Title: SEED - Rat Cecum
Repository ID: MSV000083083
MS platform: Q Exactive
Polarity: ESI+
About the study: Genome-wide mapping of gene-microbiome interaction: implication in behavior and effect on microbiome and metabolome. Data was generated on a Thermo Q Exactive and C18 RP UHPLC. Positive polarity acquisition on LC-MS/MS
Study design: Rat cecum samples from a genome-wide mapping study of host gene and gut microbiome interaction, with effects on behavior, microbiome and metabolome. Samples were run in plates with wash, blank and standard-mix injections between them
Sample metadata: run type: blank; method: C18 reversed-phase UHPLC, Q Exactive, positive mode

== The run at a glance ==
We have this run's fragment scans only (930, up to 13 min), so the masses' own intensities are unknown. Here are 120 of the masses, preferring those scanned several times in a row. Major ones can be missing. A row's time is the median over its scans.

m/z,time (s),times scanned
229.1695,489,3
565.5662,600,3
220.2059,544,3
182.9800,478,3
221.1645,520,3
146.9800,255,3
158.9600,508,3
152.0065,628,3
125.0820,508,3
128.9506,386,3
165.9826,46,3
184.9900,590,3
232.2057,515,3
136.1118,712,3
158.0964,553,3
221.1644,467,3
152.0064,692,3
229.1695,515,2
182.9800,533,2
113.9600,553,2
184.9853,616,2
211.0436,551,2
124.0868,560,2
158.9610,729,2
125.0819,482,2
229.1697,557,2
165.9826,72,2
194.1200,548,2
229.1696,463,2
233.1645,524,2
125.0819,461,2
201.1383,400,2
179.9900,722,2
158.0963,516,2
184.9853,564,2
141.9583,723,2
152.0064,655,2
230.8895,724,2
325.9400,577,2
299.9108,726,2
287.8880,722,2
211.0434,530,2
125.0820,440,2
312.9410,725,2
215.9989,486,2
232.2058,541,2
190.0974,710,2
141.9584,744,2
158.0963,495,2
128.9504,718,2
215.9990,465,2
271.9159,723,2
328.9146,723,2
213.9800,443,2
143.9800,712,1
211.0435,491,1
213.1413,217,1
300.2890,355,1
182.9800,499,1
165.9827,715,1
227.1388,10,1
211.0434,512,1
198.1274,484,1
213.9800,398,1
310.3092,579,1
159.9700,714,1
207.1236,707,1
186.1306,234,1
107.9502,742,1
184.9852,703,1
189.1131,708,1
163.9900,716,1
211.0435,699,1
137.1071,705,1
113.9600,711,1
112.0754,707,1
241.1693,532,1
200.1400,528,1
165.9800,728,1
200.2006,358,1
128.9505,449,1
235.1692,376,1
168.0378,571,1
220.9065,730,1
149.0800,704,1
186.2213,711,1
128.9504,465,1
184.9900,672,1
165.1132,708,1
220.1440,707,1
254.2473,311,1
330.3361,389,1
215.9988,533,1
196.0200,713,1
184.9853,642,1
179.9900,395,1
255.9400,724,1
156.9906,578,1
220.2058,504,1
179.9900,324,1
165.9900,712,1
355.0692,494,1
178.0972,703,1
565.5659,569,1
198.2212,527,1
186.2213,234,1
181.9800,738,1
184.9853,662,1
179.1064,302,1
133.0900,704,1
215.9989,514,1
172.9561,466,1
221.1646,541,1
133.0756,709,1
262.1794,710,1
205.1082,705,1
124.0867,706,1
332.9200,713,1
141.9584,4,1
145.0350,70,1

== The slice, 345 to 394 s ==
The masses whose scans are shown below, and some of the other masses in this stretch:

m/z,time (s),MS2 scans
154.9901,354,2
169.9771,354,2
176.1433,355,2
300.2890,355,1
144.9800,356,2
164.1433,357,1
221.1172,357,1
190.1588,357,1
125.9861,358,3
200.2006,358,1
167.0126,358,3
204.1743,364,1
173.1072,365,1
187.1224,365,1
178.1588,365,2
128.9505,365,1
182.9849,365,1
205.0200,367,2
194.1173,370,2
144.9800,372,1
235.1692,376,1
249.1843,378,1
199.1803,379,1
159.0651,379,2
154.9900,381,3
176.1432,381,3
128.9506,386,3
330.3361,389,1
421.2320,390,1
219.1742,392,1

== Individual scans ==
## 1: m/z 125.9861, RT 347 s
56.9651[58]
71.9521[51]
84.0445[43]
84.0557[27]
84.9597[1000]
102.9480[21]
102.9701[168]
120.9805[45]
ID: Reads as calcium adduct ion (CaC3H4NO2+).

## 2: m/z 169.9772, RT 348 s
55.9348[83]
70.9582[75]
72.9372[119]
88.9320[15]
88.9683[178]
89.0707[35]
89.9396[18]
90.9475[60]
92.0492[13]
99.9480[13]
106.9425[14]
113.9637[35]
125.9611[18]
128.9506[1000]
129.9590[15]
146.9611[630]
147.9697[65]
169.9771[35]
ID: Reads as inorganic or metal-containing ion.

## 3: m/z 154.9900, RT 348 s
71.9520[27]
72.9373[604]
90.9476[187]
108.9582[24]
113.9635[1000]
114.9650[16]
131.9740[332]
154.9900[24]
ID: Reads as inorganic or metal-containing ion.

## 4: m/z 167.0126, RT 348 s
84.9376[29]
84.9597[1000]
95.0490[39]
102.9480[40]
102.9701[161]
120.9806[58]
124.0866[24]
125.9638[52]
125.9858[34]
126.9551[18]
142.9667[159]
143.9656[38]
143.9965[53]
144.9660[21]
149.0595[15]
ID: Reads as inorganic or metal-containing ion.

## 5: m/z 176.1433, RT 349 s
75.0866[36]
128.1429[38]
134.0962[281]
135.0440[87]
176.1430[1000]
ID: Ion formula C12H18N+; adduct and structure open.
Fragment ions: 134.0962 C9H12N+ (C3H6 lost); 176.1430 precursor

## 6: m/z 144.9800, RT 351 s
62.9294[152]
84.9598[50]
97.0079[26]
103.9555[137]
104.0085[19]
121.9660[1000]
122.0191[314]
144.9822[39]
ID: Reads as inorganic or metal-containing ion.

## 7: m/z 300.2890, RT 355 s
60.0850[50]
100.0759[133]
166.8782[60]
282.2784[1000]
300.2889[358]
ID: Ion C18H38NO2+, likely [M+H]+ of C18H37NO2; structure open.
Fragment ions: 100.0759 C5H10NO+; 282.2784 C18H36NO+ (H2O lost); 300.2889 precursor

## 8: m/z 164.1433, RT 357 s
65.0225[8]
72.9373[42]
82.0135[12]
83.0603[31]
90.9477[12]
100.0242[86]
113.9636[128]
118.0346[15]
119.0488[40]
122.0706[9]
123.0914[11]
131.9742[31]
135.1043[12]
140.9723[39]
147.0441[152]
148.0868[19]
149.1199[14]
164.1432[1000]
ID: Reads as inorganic or metal-containing ion. A better scan would help confirm this.

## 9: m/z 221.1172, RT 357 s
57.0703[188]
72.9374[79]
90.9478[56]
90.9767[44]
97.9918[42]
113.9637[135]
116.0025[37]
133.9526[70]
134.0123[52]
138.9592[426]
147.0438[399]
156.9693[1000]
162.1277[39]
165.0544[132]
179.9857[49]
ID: Ion C13H17O3+, likely [M+H]+ of C13H16O3; structure open. Much of the strong signal is not assigned to this ion.

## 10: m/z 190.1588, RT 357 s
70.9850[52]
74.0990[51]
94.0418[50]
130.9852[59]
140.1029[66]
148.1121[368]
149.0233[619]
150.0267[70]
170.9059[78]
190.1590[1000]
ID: Ion formula C13H20N+; adduct and structure open. A better scan would help confirm this.

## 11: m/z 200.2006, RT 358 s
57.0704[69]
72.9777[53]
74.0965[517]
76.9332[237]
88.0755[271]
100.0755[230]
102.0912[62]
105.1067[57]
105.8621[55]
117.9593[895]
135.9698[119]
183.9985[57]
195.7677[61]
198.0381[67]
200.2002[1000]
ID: Ion C12H26NO+, likely [M+H]+ of C12H25NO; structure open.

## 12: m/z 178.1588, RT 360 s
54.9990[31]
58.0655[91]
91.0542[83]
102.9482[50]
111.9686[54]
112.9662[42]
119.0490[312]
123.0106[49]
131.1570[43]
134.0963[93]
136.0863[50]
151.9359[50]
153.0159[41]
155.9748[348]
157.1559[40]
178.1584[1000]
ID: Best ion formula, uncertain: C12H20N+.

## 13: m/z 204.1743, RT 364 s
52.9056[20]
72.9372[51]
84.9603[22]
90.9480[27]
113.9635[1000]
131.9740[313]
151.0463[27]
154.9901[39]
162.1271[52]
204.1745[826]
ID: Best ion formula, uncertain: C14H22N+. This ion alone may not settle the call. Much of the strong signal is not assigned to this ion.

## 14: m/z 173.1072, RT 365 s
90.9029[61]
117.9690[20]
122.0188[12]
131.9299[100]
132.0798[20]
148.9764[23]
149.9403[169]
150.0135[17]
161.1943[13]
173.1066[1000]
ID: Reads as inorganic or metal-containing ion.

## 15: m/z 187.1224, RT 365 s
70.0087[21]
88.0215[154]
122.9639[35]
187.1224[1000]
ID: Ion formula C12H15N2+; adduct and structure open. A better scan would help confirm this.

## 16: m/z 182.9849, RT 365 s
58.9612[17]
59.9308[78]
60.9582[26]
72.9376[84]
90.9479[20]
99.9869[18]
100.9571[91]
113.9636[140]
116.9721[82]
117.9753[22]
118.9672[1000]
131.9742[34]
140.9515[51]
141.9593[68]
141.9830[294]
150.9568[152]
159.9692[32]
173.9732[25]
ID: Reads as inorganic or metal-containing ion.

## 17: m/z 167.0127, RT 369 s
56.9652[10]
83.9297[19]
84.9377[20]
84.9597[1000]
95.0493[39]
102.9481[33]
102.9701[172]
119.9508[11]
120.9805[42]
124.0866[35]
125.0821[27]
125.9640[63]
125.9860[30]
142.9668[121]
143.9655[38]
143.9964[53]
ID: Reads as inorganic or metal-containing ion.

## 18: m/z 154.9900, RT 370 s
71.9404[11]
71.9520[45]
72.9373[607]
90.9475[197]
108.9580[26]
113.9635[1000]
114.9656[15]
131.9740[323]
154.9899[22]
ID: Reads as inorganic or metal-containing ion.

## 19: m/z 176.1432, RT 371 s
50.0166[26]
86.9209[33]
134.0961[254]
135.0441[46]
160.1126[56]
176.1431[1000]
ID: Ion formula C12H18N+; adduct and structure open.
Fragment ions: 134.0961 C9H12N+ (C3H6 lost); 160.1126 C11H14N+ (CH4 lost); 176.1431 precursor

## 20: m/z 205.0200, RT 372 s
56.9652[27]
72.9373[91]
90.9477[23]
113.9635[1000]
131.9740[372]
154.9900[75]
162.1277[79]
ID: Reads as inorganic or metal-containing ion.

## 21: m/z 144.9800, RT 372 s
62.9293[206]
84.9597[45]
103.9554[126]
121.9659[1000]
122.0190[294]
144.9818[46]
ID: Reads as inorganic or metal-containing ion.

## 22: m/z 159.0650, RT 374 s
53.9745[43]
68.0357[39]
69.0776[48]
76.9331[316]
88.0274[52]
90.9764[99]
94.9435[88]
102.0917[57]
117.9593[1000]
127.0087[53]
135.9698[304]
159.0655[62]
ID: Reads as inorganic or metal-containing ion.

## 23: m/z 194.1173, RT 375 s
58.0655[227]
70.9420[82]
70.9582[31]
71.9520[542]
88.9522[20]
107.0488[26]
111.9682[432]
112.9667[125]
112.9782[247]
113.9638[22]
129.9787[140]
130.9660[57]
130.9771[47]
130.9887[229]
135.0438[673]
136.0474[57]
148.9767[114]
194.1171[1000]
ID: Ion C11H16NO2+, likely [M]+ of C11H16NO2; structure open.

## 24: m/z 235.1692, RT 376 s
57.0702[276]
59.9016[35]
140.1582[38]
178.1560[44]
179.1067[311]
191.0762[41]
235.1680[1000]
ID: Tentatively 3,5-Ditert-butyl-4-hydroxybenzaldehyde, CC(C)(C)c1cc(C=O)cc(C(C)(C)C)c1O or a related isomer (C15H22O2, [M+H]+).
Fragment ions: 57.0702 C4H9+; 179.1067 C11H15O2+ (C4H8 lost); 235.1680 precursor
Structure candidates for C15H22O2 [M+H]+, most likely first: 47% 3,5-Ditert-butyl-4-hydroxybenzaldehyde, CC(C)(C)c1cc(C=O)cc(C(C)(C)C)c1O; 8% 3,5-Di-tert-butylsalicylaldehyde, CC(C)(C)c1cc(C=O)c(O)c(C(C)(C)C)c1; 45% none of these

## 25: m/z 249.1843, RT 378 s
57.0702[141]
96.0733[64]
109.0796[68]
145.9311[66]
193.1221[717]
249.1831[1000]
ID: Losses from the precursor: C4H8 to 193.1221. Ranked ion formulas (unconfirmed): C16H25O2+ 0.44. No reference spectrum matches.

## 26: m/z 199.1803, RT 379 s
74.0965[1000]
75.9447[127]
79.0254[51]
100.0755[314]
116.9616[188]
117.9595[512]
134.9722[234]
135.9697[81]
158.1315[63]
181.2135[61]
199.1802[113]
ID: Ion C11H23N2O+, likely [M+H]+ of C11H22N2O; structure open.
Fragment ions: 74.0965 C4H12N+; 100.0755 C5H10NO+ (C6H13N lost); 199.1802 precursor
Structure candidates for C11H22N2O [M+H]+, most likely first: 49% 3-cyclohexyl-1,1-diethylurea, CCN(CC)C(=O)NC1CCCCC1; 51% none of these

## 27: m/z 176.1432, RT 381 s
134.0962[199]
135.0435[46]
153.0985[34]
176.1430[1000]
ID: Ion formula C12H18N+; adduct and structure open.
Fragment ions: 134.0962 C9H12N+ (C3H6 lost); 176.1430 precursor

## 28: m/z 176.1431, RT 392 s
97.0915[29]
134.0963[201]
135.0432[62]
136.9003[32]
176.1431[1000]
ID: Ion formula C12H18N+; adduct and structure open.
Fragment ions: 134.0963 C9H12N+ (C3H6 lost); 176.1431 precursor

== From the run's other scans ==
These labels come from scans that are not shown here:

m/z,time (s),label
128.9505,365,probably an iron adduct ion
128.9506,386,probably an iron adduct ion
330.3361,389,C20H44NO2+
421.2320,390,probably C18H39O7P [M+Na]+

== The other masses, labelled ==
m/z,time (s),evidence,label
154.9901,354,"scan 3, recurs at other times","probably an inorganic or metal-containing ion (perhaps background, or a peak's tail)"
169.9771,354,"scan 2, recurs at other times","probably an inorganic or metal-containing ion (perhaps background, or a peak's tail)"
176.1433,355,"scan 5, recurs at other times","C12H18N+ (perhaps background, or a peak's tail)"
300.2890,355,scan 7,probably C18H37NO2 [M+H]+
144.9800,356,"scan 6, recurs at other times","probably an inorganic or metal-containing ion (perhaps background, or a peak's tail)"
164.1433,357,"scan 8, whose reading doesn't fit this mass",unknown
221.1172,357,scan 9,probably C13H16O3 [M+H]+ (the spectrum may be mixed)
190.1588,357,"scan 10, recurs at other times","probably C13H20N+ (perhaps background, or a peak's tail)"
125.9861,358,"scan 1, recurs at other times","probably a calcium adduct ion (perhaps background, or a peak's tail)"
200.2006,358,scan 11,probably C12H25NO [M+H]+
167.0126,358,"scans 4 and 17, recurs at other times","probably an inorganic or metal-containing ion (perhaps background, or a peak's tail)"
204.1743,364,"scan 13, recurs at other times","tentatively C14H22N+ (the spectrum may be mixed) (perhaps background, or a peak's tail)"
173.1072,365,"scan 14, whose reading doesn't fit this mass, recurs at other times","unknown (perhaps background, or a peak's tail)"
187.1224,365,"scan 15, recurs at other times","probably C12H15N2+ (perhaps background, or a peak's tail)"
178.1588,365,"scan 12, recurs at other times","tentatively C12H20N+ (perhaps background, or a peak's tail)"
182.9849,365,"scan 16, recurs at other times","probably an inorganic or metal-containing ion (perhaps background, or a peak's tail)"
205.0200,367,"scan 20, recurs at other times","probably an inorganic or metal-containing ion (perhaps background, or a peak's tail)"
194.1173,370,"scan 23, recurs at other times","probably C11H16NO2 [M]+ (perhaps background, or a peak's tail)"
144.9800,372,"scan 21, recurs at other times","probably an inorganic or metal-containing ion (perhaps background, or a peak's tail)"
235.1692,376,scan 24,"tentatively 3,5-Ditert-butyl-4-hydroxybenzaldehyde or an isomer, C15H22O2 [M+H]+, usually a lab contaminant"
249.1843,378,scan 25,unknown
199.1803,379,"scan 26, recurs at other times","probably C11H22N2O [M+H]+ (perhaps background, or a peak's tail)"
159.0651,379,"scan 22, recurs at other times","probably an inorganic or metal-containing ion (perhaps background, or a peak's tail)"
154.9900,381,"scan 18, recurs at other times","probably an inorganic or metal-containing ion (perhaps background, or a peak's tail)"
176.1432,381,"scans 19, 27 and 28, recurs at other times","C12H18N+ (perhaps background, or a peak's tail)"
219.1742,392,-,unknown